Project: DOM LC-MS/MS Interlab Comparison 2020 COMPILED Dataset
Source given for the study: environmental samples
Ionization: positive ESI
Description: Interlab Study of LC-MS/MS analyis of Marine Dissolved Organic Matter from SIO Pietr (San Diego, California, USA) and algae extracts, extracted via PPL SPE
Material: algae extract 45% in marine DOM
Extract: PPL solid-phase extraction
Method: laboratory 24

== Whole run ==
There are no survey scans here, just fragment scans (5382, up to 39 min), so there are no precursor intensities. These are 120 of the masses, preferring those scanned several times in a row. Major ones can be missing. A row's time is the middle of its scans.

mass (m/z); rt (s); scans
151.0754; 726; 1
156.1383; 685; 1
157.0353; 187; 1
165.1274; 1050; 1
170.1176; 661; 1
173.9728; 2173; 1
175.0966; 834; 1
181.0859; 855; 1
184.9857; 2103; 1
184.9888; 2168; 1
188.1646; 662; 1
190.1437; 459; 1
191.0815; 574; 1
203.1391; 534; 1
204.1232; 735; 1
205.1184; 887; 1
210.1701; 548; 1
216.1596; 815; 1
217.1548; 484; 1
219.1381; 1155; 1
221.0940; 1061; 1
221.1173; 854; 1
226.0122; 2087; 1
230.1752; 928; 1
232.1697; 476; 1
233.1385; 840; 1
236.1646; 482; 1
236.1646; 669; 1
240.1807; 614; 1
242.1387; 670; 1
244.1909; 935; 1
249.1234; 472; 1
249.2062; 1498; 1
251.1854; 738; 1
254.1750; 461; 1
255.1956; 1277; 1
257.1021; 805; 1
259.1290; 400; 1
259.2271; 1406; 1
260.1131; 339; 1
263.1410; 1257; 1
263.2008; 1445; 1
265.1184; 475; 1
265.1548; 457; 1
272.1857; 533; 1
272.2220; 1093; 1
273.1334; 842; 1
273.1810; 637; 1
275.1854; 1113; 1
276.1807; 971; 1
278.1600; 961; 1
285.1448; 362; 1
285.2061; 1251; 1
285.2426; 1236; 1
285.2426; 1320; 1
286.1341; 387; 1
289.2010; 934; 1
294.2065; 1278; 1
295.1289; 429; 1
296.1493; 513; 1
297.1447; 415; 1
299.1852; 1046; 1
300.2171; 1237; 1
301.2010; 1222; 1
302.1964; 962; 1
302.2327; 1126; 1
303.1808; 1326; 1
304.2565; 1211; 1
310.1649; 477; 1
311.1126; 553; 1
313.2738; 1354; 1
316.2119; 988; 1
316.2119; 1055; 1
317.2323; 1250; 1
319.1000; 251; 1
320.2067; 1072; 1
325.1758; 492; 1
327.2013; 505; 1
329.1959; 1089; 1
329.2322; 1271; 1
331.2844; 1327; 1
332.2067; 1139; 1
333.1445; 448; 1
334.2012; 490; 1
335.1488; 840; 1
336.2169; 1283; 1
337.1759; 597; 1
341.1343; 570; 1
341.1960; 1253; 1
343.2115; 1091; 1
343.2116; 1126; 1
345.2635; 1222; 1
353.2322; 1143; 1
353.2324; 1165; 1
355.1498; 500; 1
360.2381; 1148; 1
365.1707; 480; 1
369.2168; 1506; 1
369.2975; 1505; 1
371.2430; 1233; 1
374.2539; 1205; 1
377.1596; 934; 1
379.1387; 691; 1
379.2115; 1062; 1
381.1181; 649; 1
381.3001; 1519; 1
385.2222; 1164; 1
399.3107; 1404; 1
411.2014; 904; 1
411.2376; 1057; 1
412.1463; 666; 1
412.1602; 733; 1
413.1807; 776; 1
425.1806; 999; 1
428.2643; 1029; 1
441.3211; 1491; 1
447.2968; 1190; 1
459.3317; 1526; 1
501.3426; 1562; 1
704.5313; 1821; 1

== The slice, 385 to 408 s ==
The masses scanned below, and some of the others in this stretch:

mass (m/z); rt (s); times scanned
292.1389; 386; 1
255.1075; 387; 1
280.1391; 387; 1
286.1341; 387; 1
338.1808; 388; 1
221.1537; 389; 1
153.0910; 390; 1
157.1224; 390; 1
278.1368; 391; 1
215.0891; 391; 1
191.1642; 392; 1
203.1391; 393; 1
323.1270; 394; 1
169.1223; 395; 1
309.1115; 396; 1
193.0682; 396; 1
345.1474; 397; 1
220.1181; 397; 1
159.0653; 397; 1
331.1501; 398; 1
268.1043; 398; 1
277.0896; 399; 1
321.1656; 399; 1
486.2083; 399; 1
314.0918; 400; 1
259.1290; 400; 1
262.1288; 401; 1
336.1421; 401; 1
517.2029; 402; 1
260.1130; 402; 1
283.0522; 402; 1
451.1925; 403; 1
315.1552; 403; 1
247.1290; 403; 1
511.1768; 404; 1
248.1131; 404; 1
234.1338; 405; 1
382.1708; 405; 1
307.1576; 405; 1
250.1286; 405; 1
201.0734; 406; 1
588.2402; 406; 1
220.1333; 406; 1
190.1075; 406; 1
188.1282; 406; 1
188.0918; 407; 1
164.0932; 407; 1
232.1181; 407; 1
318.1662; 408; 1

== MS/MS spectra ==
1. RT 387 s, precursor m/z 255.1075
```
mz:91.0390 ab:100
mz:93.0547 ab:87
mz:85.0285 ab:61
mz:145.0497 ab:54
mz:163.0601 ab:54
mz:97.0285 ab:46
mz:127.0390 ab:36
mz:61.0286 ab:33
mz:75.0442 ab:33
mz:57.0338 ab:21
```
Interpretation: C9H19O8+; most likely C9H18O8 as [M+H]+. No structure assigned.
Peaks: 57.0338 = C3H5O+ (loss of C6H14O7); 61.0286 = C2H5O2+ (loss of C7H14O6); 75.0442 = C3H7O2+ (loss of C6H12O6); 85.0285 = C4H5O2+; 91.0390 = C3H7O3+ (loss of C6H12O5); 93.0547 = C3H9O3+ (loss of C6H10O5); 97.0285 = C5H5O2+; 127.0390 = C6H7O3+; 145.0497 = C6H9O4+; 163.0601 = C6H11O5+ (loss of C3H8O3)
Structure candidates for C9H18O8 [M+H]+, most likely first: OCC(O)COC1OC(CO)C(O)C(O)C1O: 0.52; 2-(alpha-galactosyl)glycerol, OCC(CO)OC1OC(CO)C(O)C(O)C1O: 0.23; OCC(O)COC1(O)COC(C(O)CO)C1O: 0.03; not listed: 0.22

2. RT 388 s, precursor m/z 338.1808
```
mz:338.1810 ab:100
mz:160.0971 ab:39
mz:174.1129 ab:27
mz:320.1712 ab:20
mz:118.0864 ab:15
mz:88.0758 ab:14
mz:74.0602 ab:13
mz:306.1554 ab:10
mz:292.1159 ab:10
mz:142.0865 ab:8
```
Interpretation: The ion is C14H28NO8+.
Peaks: 74.0602 = C3H8NO+; 88.0758 = C4H10NO+; 118.0864 = C5H12NO2+; 142.0865 = C7H12NO2+ (loss of C7H16O6); 160.0971 = C7H14NO3+ (loss of C7H14O5); 174.1129 = C8H16NO3+ (loss of C6H12O5); 306.1554 = C13H24NO7+ (loss of CH4O); 320.1712 = C14H26NO7+ (loss of H2O); 338.1810 = C14H28NO8+ (precursor)

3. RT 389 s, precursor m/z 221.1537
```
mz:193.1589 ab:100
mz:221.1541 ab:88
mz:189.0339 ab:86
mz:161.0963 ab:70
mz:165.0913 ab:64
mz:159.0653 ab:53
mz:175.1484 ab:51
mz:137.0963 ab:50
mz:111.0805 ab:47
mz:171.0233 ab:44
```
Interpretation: C14H21O2+; most likely C14H20O2 as [M+H]+. No structure assigned.
Peaks: 111.0805 = C7H11O+ (loss of C7H10O); 137.0963 = C9H13O+ (loss of C5H8O); 161.0963 = C11H13O+ (loss of C3H8O); 165.0913 = C10H13O2+ (loss of C4H8); 175.1484 = C13H19+ (loss of CH2O2); 193.1589 = C13H21O+ (loss of CO); 221.1541 = C14H21O2+ (precursor)

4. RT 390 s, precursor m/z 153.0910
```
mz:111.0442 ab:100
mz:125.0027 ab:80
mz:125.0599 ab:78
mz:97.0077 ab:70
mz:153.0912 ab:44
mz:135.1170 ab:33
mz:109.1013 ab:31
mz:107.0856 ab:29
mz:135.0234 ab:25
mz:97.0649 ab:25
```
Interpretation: The ion is C9H13O2+.
Peaks: 97.0649 = C6H9O+ (loss of C3H4O); 107.0856 = C8H11+ (loss of CH2O2); 109.1013 = C8H13+ (loss of CO2); 111.0442 = C6H7O2+ (loss of C3H6); 125.0599 = C7H9O2+ (loss of C2H4); 153.0912 = C9H13O2+ (precursor)

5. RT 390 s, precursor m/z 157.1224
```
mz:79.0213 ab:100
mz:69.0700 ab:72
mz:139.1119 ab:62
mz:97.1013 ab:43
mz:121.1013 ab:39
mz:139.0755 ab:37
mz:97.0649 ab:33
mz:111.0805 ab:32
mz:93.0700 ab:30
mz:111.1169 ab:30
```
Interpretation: C9H17O2+; most likely C9H16O2 as [M+H]+. No structure assigned.
Peaks: 69.0700 = C5H9+ (loss of C4H8O2); 93.0700 = C7H9+; 97.0649 = C6H9O+ (loss of C3H8O); 97.1013 = C7H13+ (loss of C2H4O2); 111.0805 = C7H11O+ (loss of C2H6O); 111.1169 = C8H15+ (loss of CH2O2); 121.1013 = C9H13+ (loss of 2 H2O); 139.1119 = C9H15O+ (loss of H2O)
Structure candidates for C9H16O2 [M+H]+, most likely first: Delta-nonalactone, CCCCC1CCCC(=O)O1: 0.10; not listed: 0.90

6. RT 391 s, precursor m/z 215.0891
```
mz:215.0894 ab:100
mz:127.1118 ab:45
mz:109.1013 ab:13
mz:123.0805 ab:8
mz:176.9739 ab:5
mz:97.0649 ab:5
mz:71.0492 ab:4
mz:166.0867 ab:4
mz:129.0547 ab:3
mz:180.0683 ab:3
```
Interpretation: C8H16NaO5+; most likely C8H16O5 as [M+Na]+. No structure assigned. A better scan would help confirm this.
Peaks: 71.0492 = C4H7O+ (loss of C4H9NaO4); 97.0649 = C6H9O+; 123.0805 = C8H11O+; 129.0547 = C6H9O3+; 215.0894 = C8H16NaO5+ (precursor)

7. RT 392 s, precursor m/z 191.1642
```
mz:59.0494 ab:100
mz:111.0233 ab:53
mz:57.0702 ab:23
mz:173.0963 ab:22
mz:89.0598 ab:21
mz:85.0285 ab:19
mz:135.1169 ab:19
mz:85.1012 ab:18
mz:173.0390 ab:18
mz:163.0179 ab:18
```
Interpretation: C10H23O3+; most likely C10H22O3 as [M+H]+. No structure assigned.

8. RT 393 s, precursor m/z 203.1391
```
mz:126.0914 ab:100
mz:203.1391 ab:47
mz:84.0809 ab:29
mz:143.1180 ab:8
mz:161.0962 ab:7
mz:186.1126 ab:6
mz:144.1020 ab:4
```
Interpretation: The ion is C9H19N2O3+.
Peaks: 84.0809 = C5H10N+ (loss of C4H9NO3); 126.0914 = C7H12NO+ (loss of C2H7NO2); 143.1180 = C7H15N2O+ (loss of C2H4O2); 144.1020 = C7H14NO2+ (loss of C2H5NO); 186.1126 = C9H16NO3+ (loss of NH3); 203.1391 = C9H19N2O3+ (precursor)

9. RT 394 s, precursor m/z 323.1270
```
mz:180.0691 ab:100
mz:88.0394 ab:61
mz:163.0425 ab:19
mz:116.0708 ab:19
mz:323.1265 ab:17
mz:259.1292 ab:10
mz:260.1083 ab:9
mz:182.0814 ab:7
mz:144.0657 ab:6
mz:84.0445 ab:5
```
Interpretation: C12H23N2O6S+; most likely C12H22N2O6S as [M+H]+. No structure assigned. Likely class: Carboxylic acids and derivatives.
Peaks: 84.0445 = C4H6NO+; 88.0394 = C3H6NO2+; 116.0708 = C5H10NO2+; 144.0657 = C6H10NO3+ (loss of C6H13NO3S); 163.0425 = C6H11O3S+ (loss of C6H12N2O3); 180.0691 = C6H14NO3S+ (loss of C6H9NO3); 182.0814 = C9H12NO3+; 259.1292 = C11H19N2O5+ (loss of CH4OS); 323.1265 = C12H23N2O6S+ (precursor)
Structure candidates for C12H22N2O6S [M+H]+, most likely first: COC(=O)C(N)CCC(=O)NC(CC[S+](C)[O-])C(=O)OC (in silico): 0.12; not listed: 0.88

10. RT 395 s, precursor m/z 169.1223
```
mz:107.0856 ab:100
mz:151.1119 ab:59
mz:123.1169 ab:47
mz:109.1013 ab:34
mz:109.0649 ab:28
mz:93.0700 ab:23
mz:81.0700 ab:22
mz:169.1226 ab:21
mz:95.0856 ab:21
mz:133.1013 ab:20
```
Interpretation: C10H17O2+; most likely C10H16O2 as [M+H]+. No structure assigned.
Peaks: 81.0700 = C6H9+ (loss of C4H8O2); 93.0700 = C7H9+ (loss of C3H8O2); 95.0856 = C7H11+ (loss of C3H6O2); 107.0856 = C8H11+ (loss of C2H6O2); 109.0649 = C7H9O+ (loss of C3H8O); 109.1013 = C8H13+ (loss of C2H4O2); 123.1169 = C9H15+ (loss of CH2O2); 133.1013 = C10H13+ (loss of 2 H2O); 151.1119 = C10H15O+ (loss of H2O); 169.1226 = C10H17O2+ (precursor)

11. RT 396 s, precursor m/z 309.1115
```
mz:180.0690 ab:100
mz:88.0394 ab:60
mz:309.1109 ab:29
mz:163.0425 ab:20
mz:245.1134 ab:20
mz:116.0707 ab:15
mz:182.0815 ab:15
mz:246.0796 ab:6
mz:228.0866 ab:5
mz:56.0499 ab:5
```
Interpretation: C11H21N2O6S+; most likely C11H20N2O6S as [M+H]+. No structure assigned. Likely class: Carboxylic acids and derivatives.
Peaks: 56.0499 = C3H6N+; 88.0394 = C3H6NO2+; 116.0707 = C5H10NO2+ (loss of C6H11NO4S); 163.0425 = C6H11O3S+ (loss of C5H10N2O3); 180.0690 = C6H14NO3S+ (loss of C5H7NO3); 182.0815 = C9H12NO3+; 228.0866 = C10H14NO5+; 245.1134 = C10H17N2O5+ (loss of CH4OS); 246.0796 = C10H16NO4S+ (loss of CH5NO2); 309.1109 = C11H21N2O6S+ (precursor)

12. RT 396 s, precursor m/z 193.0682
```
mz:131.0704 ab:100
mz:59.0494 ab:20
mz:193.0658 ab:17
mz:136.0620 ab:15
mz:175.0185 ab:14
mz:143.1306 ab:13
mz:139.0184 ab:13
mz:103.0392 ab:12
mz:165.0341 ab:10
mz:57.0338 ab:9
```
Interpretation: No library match. No formula scored well. By mass alone: 57.0338 C3H5O+.

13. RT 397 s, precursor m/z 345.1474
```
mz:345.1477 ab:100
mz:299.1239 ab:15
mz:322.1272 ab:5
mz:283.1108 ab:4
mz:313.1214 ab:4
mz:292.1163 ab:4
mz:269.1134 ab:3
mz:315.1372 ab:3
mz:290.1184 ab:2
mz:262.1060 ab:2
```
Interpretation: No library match. No formula scored well. Mass differences fit CH2O to 315.1372, CH4O to 313.1214.

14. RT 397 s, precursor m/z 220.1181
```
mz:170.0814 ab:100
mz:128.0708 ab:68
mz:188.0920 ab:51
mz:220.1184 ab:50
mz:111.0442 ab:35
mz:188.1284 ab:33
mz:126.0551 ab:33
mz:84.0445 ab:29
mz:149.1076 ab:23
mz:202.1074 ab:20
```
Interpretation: C9H18NO5+; most likely C9H17NO5 as [M+H]+. No structure assigned. Likely class: Organooxygen compounds.
Peaks: 84.0445 = C4H6NO+ (loss of C5H12O4); 111.0442 = C6H7O2+; 126.0551 = C6H8NO2+; 128.0708 = C6H10NO2+ (loss of C3H8O3); 170.0814 = C8H12NO3+; 188.0920 = C8H14NO4+ (loss of CH4O); 202.1074 = C9H16NO4+ (loss of H2O); 220.1184 = C9H18NO5+ (precursor)

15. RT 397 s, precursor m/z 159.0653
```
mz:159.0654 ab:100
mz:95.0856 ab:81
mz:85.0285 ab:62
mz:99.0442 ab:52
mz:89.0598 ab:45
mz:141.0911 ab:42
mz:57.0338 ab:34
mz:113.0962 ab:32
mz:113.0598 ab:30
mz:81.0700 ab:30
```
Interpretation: The ion is C7H11O4+.
Peaks: 57.0338 = C3H5O+ (loss of C4H6O3); 81.0700 = C6H9+ (loss of CH2O4); 85.0285 = C4H5O2+ (loss of C3H6O2); 89.0598 = C4H9O2+ (loss of C3H2O2); 99.0442 = C5H7O2+ (loss of C2H4O2); 113.0598 = C6H9O2+ (loss of CH2O2); 159.0654 = C7H11O4+ (precursor)

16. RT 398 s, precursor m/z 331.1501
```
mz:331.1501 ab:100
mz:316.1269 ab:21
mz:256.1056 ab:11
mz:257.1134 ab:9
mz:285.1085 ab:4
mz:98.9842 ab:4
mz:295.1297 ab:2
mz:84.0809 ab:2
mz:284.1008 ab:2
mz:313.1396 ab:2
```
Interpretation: C14H23N2O7+; most likely C14H22N2O7 as [M+H]+. No structure assigned. Likely class: Carboxylic acids and derivatives.
Peaks: 84.0809 = C5H10N+; 256.1056 = C11H16N2O5+•; 257.1134 = C11H17N2O5+ (loss of C3H6O2); 285.1085 = C12H17N2O6+ (loss of C2H6O); 295.1297 = C14H19N2O5+ (loss of 2 H2O); 313.1396 = C14H21N2O6+ (loss of H2O); 316.1269 = C13H20N2O7+•; 331.1501 = C14H23N2O7+ (precursor)

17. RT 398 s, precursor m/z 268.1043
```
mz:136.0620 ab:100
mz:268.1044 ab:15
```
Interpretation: The ion is C10H14N5O4+.
Peaks: 136.0620 = C5H6N5+ (loss of C5H8O4); 268.1044 = C10H14N5O4+ (precursor)
Structure candidates for C10H13N5O4 [M+H]+, most likely first: 2-(hydroxymethyl)-5-(2-imino-1H-purin-9-yl)oxolane-3,4-diol, N=c1nc2c(c[nH]1)ncn2C1OC(CO)C(O)C1O: 0.18; Adenosine, Nc1ncnc2c1ncn2C1OC(CO)C(O)C1O: 0.09; 2-(6-aminopurin-9-yl)-5-methoxyoxolane-3,4-diol, COC1OC(n2cnc3c(N)ncnc32)C(O)C1O: 0.07; not listed: 0.66

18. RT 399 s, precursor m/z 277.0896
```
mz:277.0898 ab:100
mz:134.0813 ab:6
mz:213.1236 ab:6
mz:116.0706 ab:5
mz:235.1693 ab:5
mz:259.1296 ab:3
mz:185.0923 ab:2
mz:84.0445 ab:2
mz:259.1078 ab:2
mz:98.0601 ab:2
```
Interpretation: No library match. No formula scored well. By mass alone: 134.0813 C5H12NO3+, 116.0706 C5H10NO2+, 98.0601 C5H8NO+, 84.0445 C4H6NO+. Often a marker: 84.0445 (glutamate or glutamine fragment); isomers are possible.

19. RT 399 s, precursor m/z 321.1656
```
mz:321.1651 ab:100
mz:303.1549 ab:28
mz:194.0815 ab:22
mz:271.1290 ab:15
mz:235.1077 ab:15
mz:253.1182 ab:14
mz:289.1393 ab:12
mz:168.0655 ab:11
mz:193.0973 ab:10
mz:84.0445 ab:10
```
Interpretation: C13H25N2O7+; most likely C13H24N2O7 as [M+H]+. No structure assigned.
Peaks: 84.0445 = C4H6NO+; 168.0655 = C8H10NO3+; 193.0973 = C10H13N2O2+; 194.0815 = C10H12NO3+; 235.1077 = C12H15N2O3+; 253.1182 = C12H17N2O4+; 271.1290 = C12H19N2O5+; 289.1393 = C12H21N2O6+ (loss of CH4O); 303.1549 = C13H23N2O6+ (loss of H2O); 321.1651 = C13H25N2O7+ (precursor)

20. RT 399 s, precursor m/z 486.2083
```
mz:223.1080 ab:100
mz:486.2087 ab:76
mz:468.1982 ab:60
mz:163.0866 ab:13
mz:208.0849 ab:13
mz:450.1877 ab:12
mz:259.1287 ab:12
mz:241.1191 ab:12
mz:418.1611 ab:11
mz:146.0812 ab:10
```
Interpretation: Ion formula probably C21H32N3O10+.
Peaks: 146.0812 = C6H12NO3+; 163.0866 = C9H11N2O+; 208.0849 = C10H12N2O3+•; 223.1080 = C11H15N2O3+; 241.1191 = C11H17N2O4+; 259.1287 = C11H19N2O5+; 418.1611 = C20H24N3O7+; 450.1877 = C21H28N3O8+ (loss of 2 H2O); 468.1982 = C21H30N3O9+ (loss of H2O); 486.2087 = C21H32N3O10+ (precursor)

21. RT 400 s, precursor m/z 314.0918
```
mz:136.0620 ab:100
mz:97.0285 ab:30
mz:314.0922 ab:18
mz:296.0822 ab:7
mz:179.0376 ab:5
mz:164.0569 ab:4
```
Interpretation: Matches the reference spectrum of 5'-Deoxy-5'-(methylsulfinyl)adenosine. Formula C11H15N5O4S, ion [M+H]+, structure CS(=O)CC1OC(n2cnc3c(N)ncnc32)C(O)C1O. No standard was run, so an isomer is possible. Class: 5'-deoxyribonucleosides.
Peaks: 97.0285 = C5H5O2+; 136.0620 = C5H6N5+ protonated adenine; 164.0569 = C6H6N5O+ (loss of C5H10O3S); 314.0922 = C11H16N5O4S+ (precursor)

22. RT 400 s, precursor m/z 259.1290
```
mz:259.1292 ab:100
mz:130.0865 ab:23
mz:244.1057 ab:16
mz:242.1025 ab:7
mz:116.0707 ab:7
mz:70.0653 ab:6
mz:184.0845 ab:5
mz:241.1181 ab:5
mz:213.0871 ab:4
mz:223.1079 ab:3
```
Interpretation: The ion is C11H19N2O5+. Likely class: Carboxylic acids and derivatives.
Peaks: 70.0653 = C4H8N+ (loss of C7H11NO5); 116.0707 = C5H10NO2+ (loss of C6H9NO3); 130.0865 = C6H12NO2+ (loss of C5H7NO3); 184.0845 = C8H12N2O3+•; 213.0871 = C9H13N2O4+ (loss of C2H6O); 223.1079 = C11H15N2O3+ (loss of 2 H2O); 241.1181 = C11H17N2O4+ (loss of H2O); 242.1025 = C11H16NO5+ (loss of NH3); 244.1057 = C10H16N2O5+•; 259.1292 = C11H19N2O5+ (precursor)

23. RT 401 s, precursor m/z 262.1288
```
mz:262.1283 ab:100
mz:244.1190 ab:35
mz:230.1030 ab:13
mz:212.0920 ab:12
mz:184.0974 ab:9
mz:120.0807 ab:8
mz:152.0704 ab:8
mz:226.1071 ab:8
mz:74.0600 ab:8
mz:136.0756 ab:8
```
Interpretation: The ion is C11H20NO6+.
Peaks: 74.0600 = C3H8NO+ (loss of C8H12O5); 120.0807 = C8H10N+; 136.0756 = C8H10NO+; 152.0704 = C8H10NO2+; 184.0974 = C9H14NO3+ (loss of C2H6O3); 212.0920 = C10H14NO4+; 226.1071 = C11H16NO4+ (loss of 2 H2O); 230.1030 = C10H16NO5+ (loss of CH4O); 244.1190 = C11H18NO5+ (loss of H2O); 262.1283 = C11H20NO6+ (precursor)

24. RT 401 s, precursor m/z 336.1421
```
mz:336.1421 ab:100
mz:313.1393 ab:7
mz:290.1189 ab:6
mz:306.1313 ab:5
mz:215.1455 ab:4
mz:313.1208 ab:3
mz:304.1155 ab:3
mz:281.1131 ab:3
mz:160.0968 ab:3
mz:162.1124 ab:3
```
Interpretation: Ion formula probably C15H23NNaO6+. Another ion of the same compound would help confirm this.
Peaks: 160.0968 = C7H14NO3+ (loss of C8H9NaO3); 162.1124 = C7H16NO3+ (loss of C8H7NaO3); 304.1155 = C14H19NNaO5+ (loss of CH4O); 306.1313 = C14H21NNaO5+ (loss of CH2O); 336.1421 = C15H23NNaO6+ (precursor)

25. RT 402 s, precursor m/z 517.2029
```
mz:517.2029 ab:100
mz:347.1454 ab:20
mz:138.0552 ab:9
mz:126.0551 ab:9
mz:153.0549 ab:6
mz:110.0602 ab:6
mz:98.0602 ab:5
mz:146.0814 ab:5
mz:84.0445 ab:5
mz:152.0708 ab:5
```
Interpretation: Ion formula probably C22H33N2O12+.
Peaks: 84.0445 = C4H6NO+; 98.0602 = C5H8NO+; 110.0602 = C6H8NO+; 126.0551 = C6H8NO2+; 138.0552 = C7H8NO2+; 146.0814 = C6H12NO3+; 152.0708 = C8H10NO2+; 153.0549 = C8H9O3+; 347.1454 = C14H23N2O8+ (loss of C8H10O4); 517.2029 = C22H33N2O12+ (precursor)

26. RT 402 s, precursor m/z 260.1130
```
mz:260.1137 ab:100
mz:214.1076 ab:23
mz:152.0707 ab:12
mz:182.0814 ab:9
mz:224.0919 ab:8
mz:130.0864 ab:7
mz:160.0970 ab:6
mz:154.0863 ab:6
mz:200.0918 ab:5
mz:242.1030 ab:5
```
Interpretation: C11H18NO6+; most likely C11H17NO6 as [M+H]+. No structure assigned. Likely class: Carboxylic acids and derivatives.
Peaks: 130.0864 = C6H12NO2+ (loss of C5H6O4); 152.0707 = C8H10NO2+ (loss of C3H8O4); 154.0863 = C8H12NO2+ (loss of C3H6O4); 160.0970 = C7H14NO3+ (loss of C4H4O3); 182.0814 = C9H12NO3+ (loss of C2H6O3); 200.0918 = C9H14NO4+ (loss of C2H4O2); 214.1076 = C10H16NO4+ (loss of CH2O2); 224.0919 = C11H14NO4+ (loss of 2 H2O); 242.1030 = C11H16NO5+ (loss of H2O); 260.1137 = C11H18NO6+ (precursor)

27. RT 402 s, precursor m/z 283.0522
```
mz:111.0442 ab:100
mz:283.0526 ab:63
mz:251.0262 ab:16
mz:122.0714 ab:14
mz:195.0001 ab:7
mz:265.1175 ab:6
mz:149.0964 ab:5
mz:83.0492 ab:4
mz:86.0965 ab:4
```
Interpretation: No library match. No formula scored well. Mass differences fit CH4O to 251.0262.

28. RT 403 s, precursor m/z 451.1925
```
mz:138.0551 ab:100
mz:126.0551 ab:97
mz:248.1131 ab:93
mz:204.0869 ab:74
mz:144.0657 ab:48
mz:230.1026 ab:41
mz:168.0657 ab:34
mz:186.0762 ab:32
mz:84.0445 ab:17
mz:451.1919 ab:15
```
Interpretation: Ion formula probably C18H31N2O11+.
Peaks: 84.0445 = C4H6NO+; 126.0551 = C6H8NO2+; 138.0551 = C7H8NO2+; 144.0657 = C6H10NO3+; 168.0657 = C8H10NO3+; 186.0762 = C8H12NO4+; 204.0869 = C8H14NO5+; 230.1026 = C10H16NO5+; 248.1131 = C10H18NO6+; 451.1919 = C18H31N2O11+ (precursor)

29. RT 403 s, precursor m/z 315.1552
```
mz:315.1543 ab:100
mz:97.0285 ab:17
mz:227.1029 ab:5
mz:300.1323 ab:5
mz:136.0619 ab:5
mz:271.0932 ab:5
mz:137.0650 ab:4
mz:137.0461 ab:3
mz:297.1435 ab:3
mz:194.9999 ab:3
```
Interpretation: C14H23N2O6+; most likely C14H22N2O6 as [M+H]+. No structure assigned.
Peaks: 97.0285 = C5H5O2+; 227.1029 = C10H15N2O4+ (loss of C4H8O2); 271.0932 = C11H15N2O6+ (loss of C3H8); 300.1323 = C13H20N2O6+•; 315.1543 = C14H23N2O6+ (precursor)
Structure candidates for C14H22N2O6 [M+H]+, most likely first: COC1=C(NCCCC(=O)O)CC(CO)CC1=NCC(=O)O: 0.10; COC1=C(NC=CCO)CC(O)(CO)CC1=NC=C(O)CO (in silico): 0.05; not listed: 0.85

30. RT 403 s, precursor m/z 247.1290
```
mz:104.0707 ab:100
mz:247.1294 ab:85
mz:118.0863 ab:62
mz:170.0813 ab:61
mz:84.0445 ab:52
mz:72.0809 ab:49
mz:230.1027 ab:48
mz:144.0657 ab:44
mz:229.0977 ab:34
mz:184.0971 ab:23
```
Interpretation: C10H19N2O5+; most likely C10H18N2O5 as [M+H]+. No structure assigned. Likely class: Carboxylic acids and derivatives.
Peaks: 72.0809 = C4H10N+ (loss of C6H9NO5); 84.0445 = C4H6NO+ (loss of C6H13NO4); 104.0707 = C4H10NO2+ (loss of C6H9NO3); 118.0863 = C5H12NO2+ (loss of C5H7NO3); 144.0657 = C6H10NO3+ (loss of C4H9NO2); 170.0813 = C8H12NO3+ (loss of C2H7NO2); 184.0971 = C9H14NO3+ (loss of CH5NO2); 230.1027 = C10H16NO5+ (loss of NH3); 247.1294 = C10H19N2O5+ (precursor)

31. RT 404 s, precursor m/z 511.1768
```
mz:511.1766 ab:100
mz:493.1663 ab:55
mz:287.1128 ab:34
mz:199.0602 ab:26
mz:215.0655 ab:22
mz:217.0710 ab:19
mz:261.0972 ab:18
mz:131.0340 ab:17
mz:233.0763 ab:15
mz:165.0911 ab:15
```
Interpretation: Formula only (level 4): C19H21F3N10O4, [M+H]+.
Peaks: 131.0340 = C5H7O4+; 165.0911 = C10H13O2+; 493.1663 = C19H20F3N10O3+ (loss of H2O); 511.1766 = C19H22F3N10O4+ (precursor)

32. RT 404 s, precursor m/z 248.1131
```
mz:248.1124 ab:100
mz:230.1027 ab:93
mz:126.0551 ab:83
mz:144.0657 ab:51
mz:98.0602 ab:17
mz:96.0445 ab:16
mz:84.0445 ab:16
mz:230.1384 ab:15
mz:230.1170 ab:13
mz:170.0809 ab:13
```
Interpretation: The ion is C10H18NO6+.
Peaks: 84.0445 = C4H6NO+ (loss of C6H12O5); 96.0445 = C5H6NO+ (loss of C5H12O5); 98.0602 = C5H8NO+ (loss of C5H10O5); 126.0551 = C6H8NO2+ (loss of C4H10O4); 144.0657 = C6H10NO3+ (loss of C4H8O3); 170.0809 = C8H12NO3+ (loss of C2H6O3); 230.1027 = C10H16NO5+ (loss of H2O); 248.1124 = C10H18NO6+ (precursor)

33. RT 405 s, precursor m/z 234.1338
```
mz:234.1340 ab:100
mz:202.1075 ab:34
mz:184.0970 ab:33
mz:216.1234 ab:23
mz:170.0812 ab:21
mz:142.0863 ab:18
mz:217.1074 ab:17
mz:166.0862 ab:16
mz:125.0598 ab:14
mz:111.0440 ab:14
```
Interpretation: C10H20NO5+; most likely C10H19NO5 as [M+H]+. No structure assigned.
Peaks: 111.0440 = C6H7O2+; 125.0598 = C7H9O2+; 142.0863 = C7H12NO2+ (loss of C3H8O3); 166.0862 = C9H12NO2+; 170.0812 = C8H12NO3+; 184.0970 = C9H14NO3+; 202.1075 = C9H16NO4+ (loss of CH4O); 216.1234 = C10H18NO4+ (loss of H2O); 217.1074 = C10H17O5+ (loss of NH3); 234.1340 = C10H20NO5+ (precursor)

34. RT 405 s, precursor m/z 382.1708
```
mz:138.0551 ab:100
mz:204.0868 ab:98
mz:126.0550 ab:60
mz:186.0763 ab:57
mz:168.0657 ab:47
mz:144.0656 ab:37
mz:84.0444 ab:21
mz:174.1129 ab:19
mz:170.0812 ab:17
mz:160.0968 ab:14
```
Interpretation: C15H28NO10+; most likely C15H27NO10 as [M+H]+. No structure assigned. Likely class: Organooxygen compounds.
Peaks: 84.0444 = C4H6NO+; 126.0550 = C6H8NO2+; 138.0551 = C7H8NO2+; 144.0656 = C6H10NO3+; 160.0968 = C7H14NO3+; 168.0657 = C8H10NO3+; 170.0812 = C8H12NO3+; 174.1129 = C8H16NO3+; 186.0763 = C8H12NO4+ (loss of C7H16O6); 204.0868 = C8H14NO5+ (loss of C7H14O5)

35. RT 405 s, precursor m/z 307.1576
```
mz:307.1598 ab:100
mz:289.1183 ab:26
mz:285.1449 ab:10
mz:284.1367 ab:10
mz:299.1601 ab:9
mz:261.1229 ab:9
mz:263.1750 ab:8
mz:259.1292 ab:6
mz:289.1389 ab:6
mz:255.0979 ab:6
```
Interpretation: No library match. No formula scored well.

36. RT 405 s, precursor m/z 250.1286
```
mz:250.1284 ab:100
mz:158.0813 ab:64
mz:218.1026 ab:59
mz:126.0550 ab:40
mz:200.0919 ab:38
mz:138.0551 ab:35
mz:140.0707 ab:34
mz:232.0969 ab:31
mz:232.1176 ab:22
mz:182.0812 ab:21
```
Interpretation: C10H20NO6+; most likely C10H19NO6 as [M+H]+. No structure assigned. Likely class: Organooxygen compounds.
Peaks: 126.0550 = C6H8NO2+; 138.0551 = C7H8NO2+; 140.0707 = C7H10NO2+; 158.0813 = C7H12NO3+ (loss of C3H8O3); 182.0812 = C9H12NO3+; 200.0919 = C9H14NO4+; 218.1026 = C9H16NO5+ (loss of CH4O); 232.1176 = C10H18NO5+ (loss of H2O); 250.1284 = C10H20NO6+ (precursor)

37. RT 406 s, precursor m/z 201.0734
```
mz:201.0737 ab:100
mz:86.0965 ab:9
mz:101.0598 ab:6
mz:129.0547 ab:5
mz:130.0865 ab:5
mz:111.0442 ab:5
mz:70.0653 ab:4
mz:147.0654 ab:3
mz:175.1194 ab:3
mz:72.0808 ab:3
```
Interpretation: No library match. No formula scored well. By mass alone: 147.0654 C6H11O4+, 129.0547 C6H9O3+, 101.0598 C5H9O2+, 70.0653 C4H8N+. Often a marker: 70.0653 (proline immonium); isomers are possible.

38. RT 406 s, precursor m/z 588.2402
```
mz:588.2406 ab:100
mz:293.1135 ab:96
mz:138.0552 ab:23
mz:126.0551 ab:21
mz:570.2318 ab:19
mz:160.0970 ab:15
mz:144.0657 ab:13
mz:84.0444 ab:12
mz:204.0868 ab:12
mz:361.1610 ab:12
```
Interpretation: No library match. Tentative formulas, best first: C25H38N3O13+ 0.46. By mass alone: 160.0970 C7H14NO3+, 144.0657 C6H10NO3+, 138.0552 C7H8NO2+, 126.0551 C6H8NO2+, 84.0444 C4H6NO+.

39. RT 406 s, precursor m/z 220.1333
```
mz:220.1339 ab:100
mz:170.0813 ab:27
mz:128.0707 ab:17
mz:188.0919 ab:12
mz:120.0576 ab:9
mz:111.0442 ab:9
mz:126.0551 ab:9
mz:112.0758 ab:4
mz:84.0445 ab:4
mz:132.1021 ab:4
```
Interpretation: C13H18NO2+; most likely C13H17NO2 as [M+H]+. No structure assigned.
Peaks: 84.0445 = C4H6NO+ (loss of C9H12O); 111.0442 = C6H7O2+ (loss of C7H11N); 112.0758 = C6H10NO+ (loss of C7H8O); 120.0576 = C8H8O+•; 126.0551 = C6H8NO2+ (loss of C7H10); 128.0707 = C6H10NO2+ (loss of C7H8); 132.1021 = C6H14NO2+ (loss of C7H4); 220.1339 = C13H18NO2+ (precursor)

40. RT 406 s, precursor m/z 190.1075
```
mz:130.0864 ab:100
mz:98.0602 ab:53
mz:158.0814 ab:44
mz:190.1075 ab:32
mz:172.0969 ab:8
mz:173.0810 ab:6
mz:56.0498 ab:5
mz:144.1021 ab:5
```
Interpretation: The ion is C8H16NO4+. Likely class: Carboxylic acids and derivatives.
Peaks: 56.0498 = C3H6N+ (loss of C5H10O4); 98.0602 = C5H8NO+ (loss of C3H8O3); 130.0864 = C6H12NO2+ (loss of C2H4O2); 144.1021 = C7H14NO2+ (loss of CH2O2); 158.0814 = C7H12NO3+ (loss of CH4O); 172.0969 = C8H14NO3+ (loss of H2O); 173.0810 = C8H13O4+ (loss of NH3); 190.1075 = C8H16NO4+ (precursor)

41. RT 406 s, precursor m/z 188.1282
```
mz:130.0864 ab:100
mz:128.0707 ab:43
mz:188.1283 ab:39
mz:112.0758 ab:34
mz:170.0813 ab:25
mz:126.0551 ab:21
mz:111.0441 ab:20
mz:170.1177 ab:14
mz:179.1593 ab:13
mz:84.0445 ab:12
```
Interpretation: C9H18NO3+; most likely C9H17NO3 as [M+H]+. No structure assigned.
Peaks: 84.0445 = C4H6NO+ (loss of C5H12O2); 111.0441 = C6H7O2+; 112.0758 = C6H10NO+ (loss of C3H8O2); 126.0551 = C6H8NO2+; 128.0707 = C6H10NO2+ (loss of C3H8O); 130.0864 = C6H12NO2+ (loss of C3H6O); 170.1177 = C9H16NO2+ (loss of H2O); 188.1283 = C9H18NO3+ (precursor)
Structure candidates for C9H17NO3 [M+H]+, most likely first: CC(=O)CC(C)NCCCC(=O)O: 0.35; CC(=O)CC(C)NC(C)(C)C(=O)O: 0.11; not listed: 0.54

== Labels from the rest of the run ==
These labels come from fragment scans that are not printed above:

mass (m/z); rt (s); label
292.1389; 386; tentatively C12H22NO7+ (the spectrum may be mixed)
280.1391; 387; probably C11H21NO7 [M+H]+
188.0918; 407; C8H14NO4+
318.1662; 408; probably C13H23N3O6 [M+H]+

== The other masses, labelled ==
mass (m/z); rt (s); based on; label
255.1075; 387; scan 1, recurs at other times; probably C9H18O8 [M+H]+ (perhaps background, or a peak's tail)
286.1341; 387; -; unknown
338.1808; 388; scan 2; C14H28NO8+
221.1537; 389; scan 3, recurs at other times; probably C14H20O2 [M+H]+ (perhaps background, or a peak's tail)
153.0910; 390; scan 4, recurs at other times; C9H13O2+ (perhaps background, or a peak's tail)
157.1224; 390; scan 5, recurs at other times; probably C9H16O2 [M+H]+ (perhaps background, or a peak's tail)
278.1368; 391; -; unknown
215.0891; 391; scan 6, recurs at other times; probably C8H16O5 [M+Na]+ (perhaps background, or a peak's tail)
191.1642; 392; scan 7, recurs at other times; probably C10H22O3 [M+H]+ (perhaps background, or a peak's tail)
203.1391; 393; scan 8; C9H19N2O3+
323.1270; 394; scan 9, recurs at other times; probably C12H22N2O6S [M+H]+ (perhaps background, or a peak's tail)
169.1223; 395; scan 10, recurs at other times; probably C10H16O2 [M+H]+ (perhaps background, or a peak's tail)
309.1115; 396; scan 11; probably C11H20N2O6S [M+H]+
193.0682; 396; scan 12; unknown
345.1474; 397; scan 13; unknown
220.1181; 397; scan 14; probably C9H17NO5 [M+H]+
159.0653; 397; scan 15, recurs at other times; C7H11O4+ (perhaps background, or a peak's tail)
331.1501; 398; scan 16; probably C14H22N2O7 [M+H]+
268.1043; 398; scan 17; C10H14N5O4+
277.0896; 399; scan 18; unknown
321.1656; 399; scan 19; probably C13H24N2O7 [M+H]+
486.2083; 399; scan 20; tentatively C21H32N3O10+
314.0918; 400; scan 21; putatively 5'-Deoxy-5'-(methylsulfinyl)adenosine, C11H15N5O4S [M+H]+
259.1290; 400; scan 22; C11H19N2O5+
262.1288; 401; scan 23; C11H20NO6+
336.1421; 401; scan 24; tentatively C15H23NNaO6+
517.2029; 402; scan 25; tentatively C22H33N2O12+
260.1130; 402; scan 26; probably C11H17NO6 [M+H]+
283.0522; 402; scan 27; unknown
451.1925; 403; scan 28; tentatively C18H31N2O11+
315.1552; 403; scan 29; probably C14H22N2O6 [M+H]+
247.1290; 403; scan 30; probably C10H18N2O5 [M+H]+
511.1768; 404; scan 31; probably C19H21F3N10O4 [M+H]+
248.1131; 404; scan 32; C10H18NO6+
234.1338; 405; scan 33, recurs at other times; probably C10H19NO5 [M+H]+ (perhaps background, or a peak's tail)
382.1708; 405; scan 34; probably C15H27NO10 [M+H]+
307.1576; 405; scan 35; unknown
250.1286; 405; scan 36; probably C10H19NO6 [M+H]+
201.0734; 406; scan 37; unknown
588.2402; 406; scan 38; unknown
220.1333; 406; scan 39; probably C13H17NO2 [M+H]+
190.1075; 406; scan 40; C8H16NO4+
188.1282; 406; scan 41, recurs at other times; probably C9H17NO3 [M+H]+ (perhaps background, or a peak's tail)
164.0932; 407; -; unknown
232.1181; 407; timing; probably [M+H-H2O]+ of the molecule that gives 250.1286 (C10H19NO6)

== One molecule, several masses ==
- At 405 s, 2 masses probably come from one molecule, C10H19NO6: 250.1286 [M+H]+ and 232.1181 [M+H-H2O]+.